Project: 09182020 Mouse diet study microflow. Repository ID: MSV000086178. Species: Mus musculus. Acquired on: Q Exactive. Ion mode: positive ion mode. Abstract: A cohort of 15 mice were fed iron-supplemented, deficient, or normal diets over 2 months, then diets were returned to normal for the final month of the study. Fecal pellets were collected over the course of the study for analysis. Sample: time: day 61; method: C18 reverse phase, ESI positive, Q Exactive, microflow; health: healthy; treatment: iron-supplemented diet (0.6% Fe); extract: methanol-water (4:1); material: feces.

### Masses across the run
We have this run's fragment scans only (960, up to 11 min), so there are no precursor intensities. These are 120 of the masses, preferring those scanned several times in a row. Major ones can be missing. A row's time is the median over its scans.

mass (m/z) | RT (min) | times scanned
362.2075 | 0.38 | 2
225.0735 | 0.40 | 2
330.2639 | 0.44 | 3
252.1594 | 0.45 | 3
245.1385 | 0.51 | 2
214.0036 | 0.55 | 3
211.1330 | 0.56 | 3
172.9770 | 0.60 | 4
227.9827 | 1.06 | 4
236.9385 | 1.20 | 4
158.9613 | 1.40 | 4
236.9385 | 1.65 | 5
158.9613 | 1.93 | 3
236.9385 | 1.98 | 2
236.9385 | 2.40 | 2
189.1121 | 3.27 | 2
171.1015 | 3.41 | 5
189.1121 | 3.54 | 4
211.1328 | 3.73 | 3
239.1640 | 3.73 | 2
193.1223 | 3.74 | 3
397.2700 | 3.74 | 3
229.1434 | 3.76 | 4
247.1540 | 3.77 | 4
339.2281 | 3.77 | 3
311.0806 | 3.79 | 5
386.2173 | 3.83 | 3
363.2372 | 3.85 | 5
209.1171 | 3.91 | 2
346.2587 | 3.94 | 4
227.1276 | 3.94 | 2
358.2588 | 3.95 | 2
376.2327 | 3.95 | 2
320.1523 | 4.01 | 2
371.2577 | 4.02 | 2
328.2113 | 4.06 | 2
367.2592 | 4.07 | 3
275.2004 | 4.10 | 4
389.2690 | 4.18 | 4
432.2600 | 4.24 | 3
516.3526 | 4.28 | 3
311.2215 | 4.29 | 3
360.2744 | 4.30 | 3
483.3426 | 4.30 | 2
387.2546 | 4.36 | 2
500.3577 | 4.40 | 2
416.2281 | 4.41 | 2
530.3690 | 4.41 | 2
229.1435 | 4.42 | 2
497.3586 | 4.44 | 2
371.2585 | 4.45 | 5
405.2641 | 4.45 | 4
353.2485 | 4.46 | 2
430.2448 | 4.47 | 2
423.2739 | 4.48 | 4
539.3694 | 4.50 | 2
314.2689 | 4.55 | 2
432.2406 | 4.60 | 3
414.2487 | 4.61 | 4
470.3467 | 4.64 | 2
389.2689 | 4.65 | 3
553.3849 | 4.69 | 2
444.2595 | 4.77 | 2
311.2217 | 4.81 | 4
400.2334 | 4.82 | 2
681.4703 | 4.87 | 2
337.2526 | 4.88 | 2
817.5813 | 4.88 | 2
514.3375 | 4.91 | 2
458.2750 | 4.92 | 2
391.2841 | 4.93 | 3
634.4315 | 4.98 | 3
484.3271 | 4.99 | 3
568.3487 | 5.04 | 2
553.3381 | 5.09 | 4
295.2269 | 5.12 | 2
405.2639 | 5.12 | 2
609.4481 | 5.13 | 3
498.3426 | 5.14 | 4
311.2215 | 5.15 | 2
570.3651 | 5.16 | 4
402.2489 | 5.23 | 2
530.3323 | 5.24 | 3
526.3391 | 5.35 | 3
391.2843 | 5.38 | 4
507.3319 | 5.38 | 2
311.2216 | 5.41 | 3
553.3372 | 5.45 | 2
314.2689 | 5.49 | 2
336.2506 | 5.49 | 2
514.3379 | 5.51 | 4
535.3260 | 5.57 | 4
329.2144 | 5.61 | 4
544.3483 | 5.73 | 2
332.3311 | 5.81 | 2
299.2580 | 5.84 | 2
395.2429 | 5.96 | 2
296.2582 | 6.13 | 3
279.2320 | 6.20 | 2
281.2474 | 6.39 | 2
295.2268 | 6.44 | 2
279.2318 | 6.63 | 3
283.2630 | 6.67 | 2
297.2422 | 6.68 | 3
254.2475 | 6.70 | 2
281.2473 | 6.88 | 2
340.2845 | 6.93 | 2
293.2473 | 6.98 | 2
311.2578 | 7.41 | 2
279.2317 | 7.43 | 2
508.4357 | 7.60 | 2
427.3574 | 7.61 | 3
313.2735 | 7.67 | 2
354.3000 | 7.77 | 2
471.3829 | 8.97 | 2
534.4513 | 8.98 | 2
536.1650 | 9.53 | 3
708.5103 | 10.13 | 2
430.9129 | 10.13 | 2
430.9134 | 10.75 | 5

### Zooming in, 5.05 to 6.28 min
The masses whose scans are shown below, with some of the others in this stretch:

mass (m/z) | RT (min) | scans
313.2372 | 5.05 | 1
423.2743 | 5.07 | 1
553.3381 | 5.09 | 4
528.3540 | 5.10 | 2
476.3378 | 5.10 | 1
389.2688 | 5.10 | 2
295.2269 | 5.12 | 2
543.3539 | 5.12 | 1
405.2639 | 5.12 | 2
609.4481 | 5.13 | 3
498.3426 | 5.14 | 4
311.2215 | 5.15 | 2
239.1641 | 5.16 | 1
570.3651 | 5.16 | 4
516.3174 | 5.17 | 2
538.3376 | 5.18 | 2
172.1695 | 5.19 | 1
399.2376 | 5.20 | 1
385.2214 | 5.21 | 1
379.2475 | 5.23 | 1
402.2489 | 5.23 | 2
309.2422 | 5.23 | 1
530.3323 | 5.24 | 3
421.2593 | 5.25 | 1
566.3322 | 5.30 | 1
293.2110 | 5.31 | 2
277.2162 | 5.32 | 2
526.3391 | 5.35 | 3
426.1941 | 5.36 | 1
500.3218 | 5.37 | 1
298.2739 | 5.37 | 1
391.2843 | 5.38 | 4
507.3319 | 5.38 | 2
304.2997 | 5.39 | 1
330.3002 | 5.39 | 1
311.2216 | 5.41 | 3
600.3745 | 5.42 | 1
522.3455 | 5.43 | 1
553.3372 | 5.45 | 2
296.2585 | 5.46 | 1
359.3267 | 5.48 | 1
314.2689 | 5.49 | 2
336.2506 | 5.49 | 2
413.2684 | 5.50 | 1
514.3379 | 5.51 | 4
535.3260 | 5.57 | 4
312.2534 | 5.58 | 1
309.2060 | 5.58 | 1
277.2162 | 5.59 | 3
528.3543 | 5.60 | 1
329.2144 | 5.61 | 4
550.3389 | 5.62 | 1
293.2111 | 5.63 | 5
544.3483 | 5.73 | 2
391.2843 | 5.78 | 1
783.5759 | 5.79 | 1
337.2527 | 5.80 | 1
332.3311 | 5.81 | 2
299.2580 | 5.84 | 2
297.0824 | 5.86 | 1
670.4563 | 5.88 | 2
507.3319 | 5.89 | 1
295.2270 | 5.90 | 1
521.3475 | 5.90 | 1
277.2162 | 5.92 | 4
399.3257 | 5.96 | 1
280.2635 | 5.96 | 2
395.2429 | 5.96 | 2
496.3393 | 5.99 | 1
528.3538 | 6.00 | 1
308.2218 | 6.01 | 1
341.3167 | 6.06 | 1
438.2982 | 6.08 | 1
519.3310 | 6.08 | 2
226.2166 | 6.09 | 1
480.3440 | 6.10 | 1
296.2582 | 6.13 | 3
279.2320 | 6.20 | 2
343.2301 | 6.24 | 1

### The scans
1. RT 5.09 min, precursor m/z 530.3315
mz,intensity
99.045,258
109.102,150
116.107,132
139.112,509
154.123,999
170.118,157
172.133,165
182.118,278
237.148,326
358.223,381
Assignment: Ion C27H48NO9+, likely [M+H]+ of C27H47NO9; structure open. Confidence 0.79.
Peaks: 99.045: C5H7O2+; 109.102: C8H13+; 116.107: C6H14NO+; 139.112: C9H15O+; 154.123: C9H16NO+; 170.118: C9H16NO2+; 172.133: C9H18NO2+; 182.118: C10H16NO2+; 237.148: C14H21O3+; 358.223: C18H32NO6+

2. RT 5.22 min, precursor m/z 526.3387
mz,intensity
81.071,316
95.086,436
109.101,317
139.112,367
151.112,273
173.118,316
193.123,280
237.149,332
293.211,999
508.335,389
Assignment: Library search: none. No confident formula. Small ions: 173.118 C9H17O3+, 151.112 C10H15O+, 139.112 C9H15O+, 109.101 C8H13+, 95.086 C7H11+, 81.071 C6H9+.

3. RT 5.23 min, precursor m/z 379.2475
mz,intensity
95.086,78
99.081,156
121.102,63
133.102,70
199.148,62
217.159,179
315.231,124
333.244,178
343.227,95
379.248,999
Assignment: The ion is C22H35O5+. Confidence 0.99.
Peaks: 95.086: C7H11+; 99.081: C6H11O+; 199.148: C15H19+; 217.159: C15H21O+; 333.244: C21H33O3+ loss of CH2O2; 343.227: C22H31O3+ loss of 2 H2O; 379.248: precursor

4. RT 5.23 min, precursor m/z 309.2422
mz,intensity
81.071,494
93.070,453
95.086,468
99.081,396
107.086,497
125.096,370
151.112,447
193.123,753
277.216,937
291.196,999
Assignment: The ion is C19H33O3+. Confidence 1.00. Class: Fatty Acyls.
Peaks: 81.071: C6H9+; 93.070: C7H9+; 95.086: C7H11+; 99.081: C6H11O+; 107.086: C8H11+; 125.096: C8H13O+; 151.112: C10H15O+; 193.123: C12H17O2+; 277.216: C18H29O2+ loss of CH4O

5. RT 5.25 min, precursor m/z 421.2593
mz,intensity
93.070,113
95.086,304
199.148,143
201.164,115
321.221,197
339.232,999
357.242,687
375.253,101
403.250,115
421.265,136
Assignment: Ion C24H37O6+, likely [M+H]+ of C24H36O6; structure open. Confidence 0.88. Class: Steroids and steroid derivatives.
Peaks: 93.070: C7H9+; 95.086: C7H11+; 199.148: C15H19+; 201.164: C15H21+; 339.232: C23H31O2+; 357.242: C23H33O3+ loss of CH2O2 + H2O; 375.253: C23H35O4+ loss of CH2O2

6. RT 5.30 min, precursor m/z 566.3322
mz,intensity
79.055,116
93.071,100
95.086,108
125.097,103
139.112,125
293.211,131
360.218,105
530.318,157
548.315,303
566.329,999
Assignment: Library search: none. No confident formula. Small ions: 139.112 C9H15O+, 125.097 C8H13O+, 95.086 C7H11+.

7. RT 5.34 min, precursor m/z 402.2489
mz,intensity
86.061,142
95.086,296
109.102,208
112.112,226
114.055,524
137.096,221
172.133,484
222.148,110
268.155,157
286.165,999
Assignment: Tentative composition C20H36NO7+. This ion alone may not settle the call. Confidence 0.52.
Peaks: 86.061: C4H8NO+; 95.086: C7H11+; 109.102: C8H13+; 112.112: C7H14N+; 114.055: C5H8NO2+; 137.096: C9H13O+; 172.133: C9H18NO2+; 268.155: C14H22NO4+; 286.165: C14H24NO5+

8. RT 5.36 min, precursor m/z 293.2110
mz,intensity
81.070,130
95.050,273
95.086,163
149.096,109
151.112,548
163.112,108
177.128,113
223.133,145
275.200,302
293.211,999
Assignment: The ion is C18H29O3+. Confidence 1.00.
Peaks: 81.070: C6H9+; 95.050: C6H7O+; 95.086: C7H11+; 149.096: C10H13O+; 151.112: C10H15O+; 163.112: C11H15O+; 177.128: C12H17O+; 223.133: C13H19O3+ loss of C5H10; 293.211: precursor

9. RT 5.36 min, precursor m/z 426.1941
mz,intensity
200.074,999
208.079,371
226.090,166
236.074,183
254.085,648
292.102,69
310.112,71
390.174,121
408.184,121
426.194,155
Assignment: Tentative composition C21H32NO6S+. Confidence 0.69.
Peaks: 200.074: C9H14NO2S+; 208.079: C11H14NOS+; 226.090: C11H16NO2S+; 236.074: C12H14NO2S+; 254.085: C12H16NO3S+; 292.102: C15H18NO3S+; 310.112: C15H20NO4S+; 390.174: C21H28NO4S+ loss of 2 H2O; 408.184: C21H30NO5S+ loss of H2O; 426.194: precursor

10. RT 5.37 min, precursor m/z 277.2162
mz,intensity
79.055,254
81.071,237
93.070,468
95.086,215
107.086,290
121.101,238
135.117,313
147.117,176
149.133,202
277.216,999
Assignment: The ion is C18H29O2+. Confidence 1.00.
Peaks: 79.055: C6H7+; 81.071: C6H9+; 93.070: C7H9+; 95.086: C7H11+; 107.086: C8H11+; 135.117: C10H15+; 147.117: C11H15+; 149.133: C11H17+; 277.216: precursor

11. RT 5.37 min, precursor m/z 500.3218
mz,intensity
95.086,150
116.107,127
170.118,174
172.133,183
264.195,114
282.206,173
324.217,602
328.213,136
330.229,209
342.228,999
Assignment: Formula C26H45NO8 ([M+H]+), rings plus double bonds: 5. No structure assigned.
Peaks: 95.086: C7H11+; 116.107: C6H14NO+; 170.118: C9H16NO2+; 172.133: C9H18NO2+; 264.195: C16H26NO2+; 282.206: C16H28NO3+; 324.217: C18H30NO4+; 328.213: C17H30NO5+; 330.229: C17H32NO5+; 342.228: C18H32NO5+

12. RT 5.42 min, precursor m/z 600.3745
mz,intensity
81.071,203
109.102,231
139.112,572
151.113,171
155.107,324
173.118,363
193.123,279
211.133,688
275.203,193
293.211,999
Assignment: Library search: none. No confident formula. Small ions: 173.118 C9H17O3+, 155.107 C9H15O2+, 139.112 C9H15O+.

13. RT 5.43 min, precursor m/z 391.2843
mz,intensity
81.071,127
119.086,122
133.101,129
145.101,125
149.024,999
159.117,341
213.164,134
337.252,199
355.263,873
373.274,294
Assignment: The ion is C24H39O4+. Confidence 1.00. Class: Steroids and steroid derivatives.
Peaks: 81.071: C6H9+; 119.086: C9H11+; 145.101: C11H13+; 149.024: C8H5O3+; 159.117: C12H15+; 213.164: C16H21+; 355.263: C24H35O2+ loss of 2 H2O; 373.274: C24H37O3+ loss of H2O

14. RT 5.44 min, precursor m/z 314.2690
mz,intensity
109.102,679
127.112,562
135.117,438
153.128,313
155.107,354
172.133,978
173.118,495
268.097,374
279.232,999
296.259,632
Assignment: The ion is C18H36NO3+. Confidence 1.00. Class: Fatty Acyls.
Peaks: 109.102: C8H13+; 127.112: C8H15O+; 135.117: C10H15+; 153.128: C10H17O+; 155.107: C9H15O2+; 172.133: C9H18NO2+; 173.118: C9H17O3+; 279.232: C18H31O2+ loss of H2O + NH3; 296.259: C18H34NO2+ loss of H2O

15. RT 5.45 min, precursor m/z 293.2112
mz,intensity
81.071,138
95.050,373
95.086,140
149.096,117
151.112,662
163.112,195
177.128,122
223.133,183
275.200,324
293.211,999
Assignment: The ion is C18H29O3+. Confidence 1.00.
Peaks: 81.071: C6H9+; 95.050: C6H7O+; 95.086: C7H11+; 149.096: C10H13O+; 151.112: C10H15O+; 163.112: C11H15O+; 177.128: C12H17O+; 223.133: C13H19O3+ loss of C5H10; 275.200: C18H27O2+ loss of H2O; 293.211: precursor

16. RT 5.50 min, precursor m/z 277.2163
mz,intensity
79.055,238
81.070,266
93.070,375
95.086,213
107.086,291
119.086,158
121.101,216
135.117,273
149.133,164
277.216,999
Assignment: The ion is C18H29O2+. Confidence 1.00.
Peaks: 79.055: C6H7+; 81.070: C6H9+; 93.070: C7H9+; 95.086: C7H11+; 107.086: C8H11+; 119.086: C9H11+; 135.117: C10H15+; 149.133: C11H17+; 277.216: precursor

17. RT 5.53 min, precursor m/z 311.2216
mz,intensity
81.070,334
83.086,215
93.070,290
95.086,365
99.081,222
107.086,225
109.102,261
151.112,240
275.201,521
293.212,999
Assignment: The ion is C18H31O4+. Confidence 1.00.
Peaks: 81.070: C6H9+; 83.086: C6H11+; 93.070: C7H9+; 95.086: C7H11+; 99.081: C6H11O+; 107.086: C8H11+; 109.102: C8H13+; 151.112: C10H15O+; 275.201: C18H27O2+ loss of 2 H2O; 293.212: C18H29O3+ loss of H2O

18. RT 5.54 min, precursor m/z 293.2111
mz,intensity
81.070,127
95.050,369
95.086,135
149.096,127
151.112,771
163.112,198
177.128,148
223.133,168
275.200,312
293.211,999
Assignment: The ion is C18H29O3+. Confidence 1.00.
Peaks: 81.070: C6H9+; 95.050: C6H7O+; 95.086: C7H11+; 149.096: C10H13O+; 151.112: C10H15O+; 163.112: C11H15O+; 177.128: C12H17O+; 223.133: C13H19O3+ loss of C5H10; 293.211: precursor

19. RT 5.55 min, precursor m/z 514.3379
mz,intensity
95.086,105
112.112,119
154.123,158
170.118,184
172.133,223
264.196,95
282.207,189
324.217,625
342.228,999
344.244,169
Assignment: Formula C27H47NO8 ([M+H]+), rings plus double bonds: 5. No structure assigned.
Peaks: 95.086: C7H11+; 112.112: C7H14N+; 154.123: C9H16NO+; 170.118: C9H16NO2+; 172.133: C9H18NO2+; 264.196: C16H26NO2+; 282.207: C16H28NO3+; 324.217: C18H30NO4+; 342.228: C18H32NO5+; 344.244: C18H34NO5+

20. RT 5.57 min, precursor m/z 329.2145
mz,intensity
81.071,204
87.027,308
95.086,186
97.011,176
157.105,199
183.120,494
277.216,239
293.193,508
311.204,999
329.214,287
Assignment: The ion is C18H33O3S+. Confidence 0.91.
Peaks: 81.071: C6H9+; 87.027: C4H7S+; 95.086: C7H11+; 97.011: C5H5S+; 157.105: C9H17S+; 183.120: C11H19S+; 277.216: C18H29O2+; 311.204: C18H31O2S+ loss of H2O; 329.214: precursor

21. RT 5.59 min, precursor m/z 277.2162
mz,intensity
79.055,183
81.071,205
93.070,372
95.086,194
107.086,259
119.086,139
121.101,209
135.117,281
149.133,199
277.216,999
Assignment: The ion is C18H29O2+. Confidence 1.00.
Peaks: 79.055: C6H7+; 81.071: C6H9+; 93.070: C7H9+; 95.086: C7H11+; 107.086: C8H11+; 119.086: C9H11+; 135.117: C10H15+; 149.133: C11H17+; 277.216: precursor

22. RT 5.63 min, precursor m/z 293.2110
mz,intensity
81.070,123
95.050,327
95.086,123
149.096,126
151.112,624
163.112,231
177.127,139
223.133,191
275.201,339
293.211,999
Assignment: The ion is C18H29O3+. Confidence 1.00.
Peaks: 81.070: C6H9+; 95.050: C6H7O+; 95.086: C7H11+; 149.096: C10H13O+; 151.112: C10H15O+; 163.112: C11H15O+; 177.127: C12H17O+; 223.133: C13H19O3+ loss of C5H10; 275.201: C18H27O2+ loss of H2O; 293.211: precursor

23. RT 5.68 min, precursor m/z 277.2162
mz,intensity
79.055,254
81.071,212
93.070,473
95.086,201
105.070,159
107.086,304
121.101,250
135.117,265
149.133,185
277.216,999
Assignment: The ion is C18H29O2+. Confidence 1.00.
Peaks: 79.055: C6H7+; 81.071: C6H9+; 93.070: C7H9+; 95.086: C7H11+; 105.070: C8H9+; 107.086: C8H11+; 135.117: C10H15+; 149.133: C11H17+; 277.216: precursor

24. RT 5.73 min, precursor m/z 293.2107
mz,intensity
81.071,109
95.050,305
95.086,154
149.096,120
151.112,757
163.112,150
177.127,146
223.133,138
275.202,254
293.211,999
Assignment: The ion is C18H29O3+. Confidence 1.00.
Peaks: 81.071: C6H9+; 95.050: C6H7O+; 95.086: C7H11+; 149.096: C10H13O+; 151.112: C10H15O+; 163.112: C11H15O+; 177.127: C12H17O+; 223.133: C13H19O3+ loss of C5H10; 275.202: C18H27O2+ loss of H2O; 293.211: precursor

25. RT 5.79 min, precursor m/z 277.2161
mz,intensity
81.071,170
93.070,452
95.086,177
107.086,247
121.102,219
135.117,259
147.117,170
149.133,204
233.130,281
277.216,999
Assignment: The ion is C18H29O2+. Confidence 1.00.
Peaks: 81.071: C6H9+; 93.070: C7H9+; 95.086: C7H11+; 107.086: C8H11+; 135.117: C10H15+; 147.117: C11H15+; 149.133: C11H17+; 277.216: precursor

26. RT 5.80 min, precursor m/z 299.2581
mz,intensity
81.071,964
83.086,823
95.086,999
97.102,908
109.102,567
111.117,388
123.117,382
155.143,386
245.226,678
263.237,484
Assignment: The ion is C18H35O3+. Confidence 1.00.
Peaks: 81.071: C6H9+; 83.086: C6H11+; 95.086: C7H11+; 97.102: C7H13+; 109.102: C8H13+; 111.117: C8H15+; 123.117: C9H15+; 155.143: C10H19O+; 245.226: C18H29+ loss of 3 H2O; 263.237: C18H31O+ loss of 2 H2O

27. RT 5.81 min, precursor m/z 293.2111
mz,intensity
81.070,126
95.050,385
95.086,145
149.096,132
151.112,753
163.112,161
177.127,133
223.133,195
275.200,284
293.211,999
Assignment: The ion is C18H29O3+. Confidence 1.00.
Peaks: 81.070: C6H9+; 95.050: C6H7O+; 95.086: C7H11+; 149.096: C10H13O+; 151.112: C10H15O+; 163.112: C11H15O+; 177.127: C12H17O+; 223.133: C13H19O3+ loss of C5H10; 275.200: C18H27O2+ loss of H2O; 293.211: precursor

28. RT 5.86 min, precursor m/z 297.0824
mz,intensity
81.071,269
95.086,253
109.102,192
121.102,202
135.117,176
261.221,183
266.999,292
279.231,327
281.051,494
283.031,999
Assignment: Likely metal adduct ion. Confidence 0.80.

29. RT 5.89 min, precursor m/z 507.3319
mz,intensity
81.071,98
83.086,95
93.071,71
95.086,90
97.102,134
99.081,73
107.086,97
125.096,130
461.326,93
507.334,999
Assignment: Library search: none. No confident formula. Small ions: 125.096 C8H13O+, 107.086 C8H11+, 99.081 C6H11O+, 97.102 C7H13+, 95.086 C7H11+, 93.071 C7H9+, 83.086 C6H11+.

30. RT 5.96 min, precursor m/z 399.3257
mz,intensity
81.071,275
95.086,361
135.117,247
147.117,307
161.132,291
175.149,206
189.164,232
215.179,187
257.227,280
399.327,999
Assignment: Ion C27H43O2+, likely [M+H-2H2O]+ of C27H46O4; structure open. Confidence 0.74. Class: Steroids and steroid derivatives.
Peaks: 81.071: C6H9+; 95.086: C7H11+; 135.117: C10H15+; 147.117: C11H15+; 161.132: C12H17+; 175.149: C13H19+; 189.164: C14H21+; 215.179: C16H23+; 257.227: C19H29+; 399.327: precursor
Ranked candidates: 3beta,7beta-Dihydroxy-5beta-cholestan-26-oic acid, CC(CCCC(C)C1CCC2C3C(O)CC4CC(O)CCC4(C)C3CCC12C)C(=O)O as [M+H-2H2O]+ (0.21); 3-hydroxy-5-cholestenoic acid, CC(CCCC(C)C1CCC2C3CC=C4CC(O)CCC4(C)C3CCC12C)C(=O)O as [M+H-H2O]+ (0.20); not listed (0.59)

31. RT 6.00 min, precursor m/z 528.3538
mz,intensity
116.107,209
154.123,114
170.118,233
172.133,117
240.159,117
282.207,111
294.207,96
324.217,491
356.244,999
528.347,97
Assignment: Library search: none. No confident formula. Small ions: 170.118 C9H16NO2+, 154.123 C9H16NO+, 116.107 C6H14NO+.

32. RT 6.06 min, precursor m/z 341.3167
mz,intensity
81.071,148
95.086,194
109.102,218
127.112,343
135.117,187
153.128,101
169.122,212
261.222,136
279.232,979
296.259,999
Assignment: Tentative composition C20H41N2O2+. Confidence 0.69.
Peaks: 81.071: C6H9+; 95.086: C7H11+; 109.102: C8H13+; 127.112: C8H15O+; 135.117: C10H15+; 153.128: C10H17O+; 169.122: C10H17O2+; 296.259: C18H34NO2+ loss of C2H7N

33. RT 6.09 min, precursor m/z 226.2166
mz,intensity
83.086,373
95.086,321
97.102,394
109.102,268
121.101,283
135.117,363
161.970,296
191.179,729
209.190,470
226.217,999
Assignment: Tentatively the lipid FA 14:1 amide (C14H27NO, [M+H]+). Confidence 0.54.
Peaks: 83.086: C6H11+; 95.086: C7H11+; 97.102: C7H13+; 109.102: C8H13+; 191.179: C14H23+ loss of H2O + NH3; 209.190: C14H25O+ loss of NH3; 226.217: precursor

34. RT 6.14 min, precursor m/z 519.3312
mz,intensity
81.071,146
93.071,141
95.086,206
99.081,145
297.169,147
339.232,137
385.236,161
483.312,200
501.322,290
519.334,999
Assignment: Ion C30H47O7+, likely [M+H]+ of C30H46O7; structure open. Confidence 0.78.
Peaks: 81.071: C6H9+; 93.071: C7H9+; 95.086: C7H11+; 99.081: C6H11O+; 339.232: C23H31O2+; 483.312: C30H43O5+ loss of 2 H2O; 501.322: C30H45O6+ loss of H2O; 519.334: precursor
Ranked candidates for C30H46O7 [M+H]+: CC(CCC(=O)OCCCCC(O)CO)C1CCC2C3CC(=O)C4CC(=O)CCC4(C)C3CC(=O)C12C (in silico) (0.14); Saponaceolide A, C=C1CCC(CCC2CCC3(OC2)OC2(O)CCC3(C)OC2(C)C)C(C)(C)C1CC=C1C(=O)OCC1O (0.10); not listed (0.76)

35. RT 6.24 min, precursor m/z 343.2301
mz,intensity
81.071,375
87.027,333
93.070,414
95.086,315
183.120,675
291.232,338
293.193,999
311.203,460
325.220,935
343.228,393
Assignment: Tentative composition C19H35O3S+. Confidence 0.65.
Peaks: 81.071: C6H9+; 87.027: C4H7S+; 93.070: C7H9+; 95.086: C7H11+; 183.120: C11H19S+; 291.232: C19H31O2+; 325.220: C19H33O2S+ loss of H2O; 343.228: precursor

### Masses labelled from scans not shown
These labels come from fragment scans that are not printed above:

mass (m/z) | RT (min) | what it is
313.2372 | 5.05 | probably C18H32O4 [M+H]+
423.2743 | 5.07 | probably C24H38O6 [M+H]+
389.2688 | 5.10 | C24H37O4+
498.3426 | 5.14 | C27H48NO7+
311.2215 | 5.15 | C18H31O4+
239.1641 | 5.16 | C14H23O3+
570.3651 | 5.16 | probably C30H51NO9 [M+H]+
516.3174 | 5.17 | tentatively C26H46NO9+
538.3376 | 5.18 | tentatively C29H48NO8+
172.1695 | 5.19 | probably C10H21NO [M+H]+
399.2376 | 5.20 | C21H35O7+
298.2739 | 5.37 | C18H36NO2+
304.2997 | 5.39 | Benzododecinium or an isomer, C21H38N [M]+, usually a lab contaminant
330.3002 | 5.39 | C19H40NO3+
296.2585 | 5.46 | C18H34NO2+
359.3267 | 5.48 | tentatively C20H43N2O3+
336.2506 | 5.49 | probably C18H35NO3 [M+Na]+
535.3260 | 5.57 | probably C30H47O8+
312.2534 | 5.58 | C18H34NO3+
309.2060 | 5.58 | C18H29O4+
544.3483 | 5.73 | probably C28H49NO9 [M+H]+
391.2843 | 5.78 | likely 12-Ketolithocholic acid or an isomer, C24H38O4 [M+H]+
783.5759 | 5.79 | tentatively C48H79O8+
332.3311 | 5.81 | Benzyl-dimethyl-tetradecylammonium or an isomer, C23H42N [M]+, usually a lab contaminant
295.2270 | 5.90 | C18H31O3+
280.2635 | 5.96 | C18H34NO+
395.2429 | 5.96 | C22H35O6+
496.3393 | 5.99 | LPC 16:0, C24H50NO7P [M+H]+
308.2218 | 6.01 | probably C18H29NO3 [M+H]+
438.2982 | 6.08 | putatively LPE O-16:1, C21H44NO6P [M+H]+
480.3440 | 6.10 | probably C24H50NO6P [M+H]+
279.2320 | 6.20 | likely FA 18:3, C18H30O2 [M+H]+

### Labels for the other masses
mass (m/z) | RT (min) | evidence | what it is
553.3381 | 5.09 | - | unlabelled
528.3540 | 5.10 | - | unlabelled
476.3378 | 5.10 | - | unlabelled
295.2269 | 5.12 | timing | probably [M+H-H2O]+ of the molecule that gives 313.2372 (C18H32O4)
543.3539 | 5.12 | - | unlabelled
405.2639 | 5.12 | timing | probably [M+H-H2O]+ of the molecule that gives 423.2743 (C24H38O6)
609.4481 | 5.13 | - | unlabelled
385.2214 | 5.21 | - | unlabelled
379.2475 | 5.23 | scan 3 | C22H35O5+
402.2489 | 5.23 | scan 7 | tentatively C20H36NO7+
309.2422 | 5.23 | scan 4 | C19H33O3+
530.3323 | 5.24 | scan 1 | probably C27H47NO9 [M+H]+
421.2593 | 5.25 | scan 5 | probably C24H36O6 [M+H]+
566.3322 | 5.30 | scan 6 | unlabelled
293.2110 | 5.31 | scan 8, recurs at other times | C18H29O3+ (perhaps background, or a peak's tail)
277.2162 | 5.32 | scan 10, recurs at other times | C18H29O2+ (perhaps background, or a peak's tail)
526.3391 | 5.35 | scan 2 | unlabelled
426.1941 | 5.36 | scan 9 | tentatively C21H32NO6S+
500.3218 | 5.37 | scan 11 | probably C26H45NO8 [M+H]+
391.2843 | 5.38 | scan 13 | C24H39O4+
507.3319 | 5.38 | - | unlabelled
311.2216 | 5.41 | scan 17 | C18H31O4+
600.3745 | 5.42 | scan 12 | unlabelled
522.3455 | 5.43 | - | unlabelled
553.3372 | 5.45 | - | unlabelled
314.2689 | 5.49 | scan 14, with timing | probably [M+H]+ of the molecule that gives 336.2506 (C18H35NO3)
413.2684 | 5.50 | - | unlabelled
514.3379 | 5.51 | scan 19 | probably C27H47NO8 [M+H]+
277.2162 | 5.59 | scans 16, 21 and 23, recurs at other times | C18H29O2+ (perhaps background, or a peak's tail)
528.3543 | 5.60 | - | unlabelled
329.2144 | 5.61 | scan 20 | C18H33O3S+
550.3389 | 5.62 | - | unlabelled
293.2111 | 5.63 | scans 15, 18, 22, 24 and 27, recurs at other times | C18H29O3+ (perhaps background, or a peak's tail)
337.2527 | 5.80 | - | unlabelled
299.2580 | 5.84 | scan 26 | C18H35O3+
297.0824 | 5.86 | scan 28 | probably a metal adduct ion
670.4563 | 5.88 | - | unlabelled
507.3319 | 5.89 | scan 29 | unlabelled
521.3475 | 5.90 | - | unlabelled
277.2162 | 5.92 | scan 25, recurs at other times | C18H29O2+ (perhaps background, or a peak's tail)
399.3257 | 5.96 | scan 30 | probably C27H46O4 [M+H-2H2O]+
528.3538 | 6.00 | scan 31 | unlabelled
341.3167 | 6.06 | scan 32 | tentatively C20H41N2O2+
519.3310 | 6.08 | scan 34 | probably C30H46O7 [M+H]+
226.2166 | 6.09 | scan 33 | tentatively FA 14:1 amide, C14H27NO [M+H]+
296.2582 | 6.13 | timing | probably [M+NH4]+ of the molecule that gives 279.2320 (likely FA 18:3)
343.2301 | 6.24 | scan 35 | tentatively C19H35O3S+

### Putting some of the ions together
- At 5.05 min, 2 masses probably come from one molecule, C18H32O4: 313.2372 [M+H]+ and 295.2269 [M+H-H2O]+.
- At 5.07 min, 2 masses probably come from one molecule, C24H38O6: 423.2743 [M+H]+ and 405.2639 [M+H-H2O]+.
- At 5.49 min, 2 masses probably come from one molecule, C18H35NO3: 336.2506 [M+Na]+ and 314.2689 [M+H]+.
- At 6.20 min, 2 masses probably come from one molecule, likely FA 18:3 (C18H30O2): 279.2320 [M+H]+ and 296.2582 [M+NH4]+.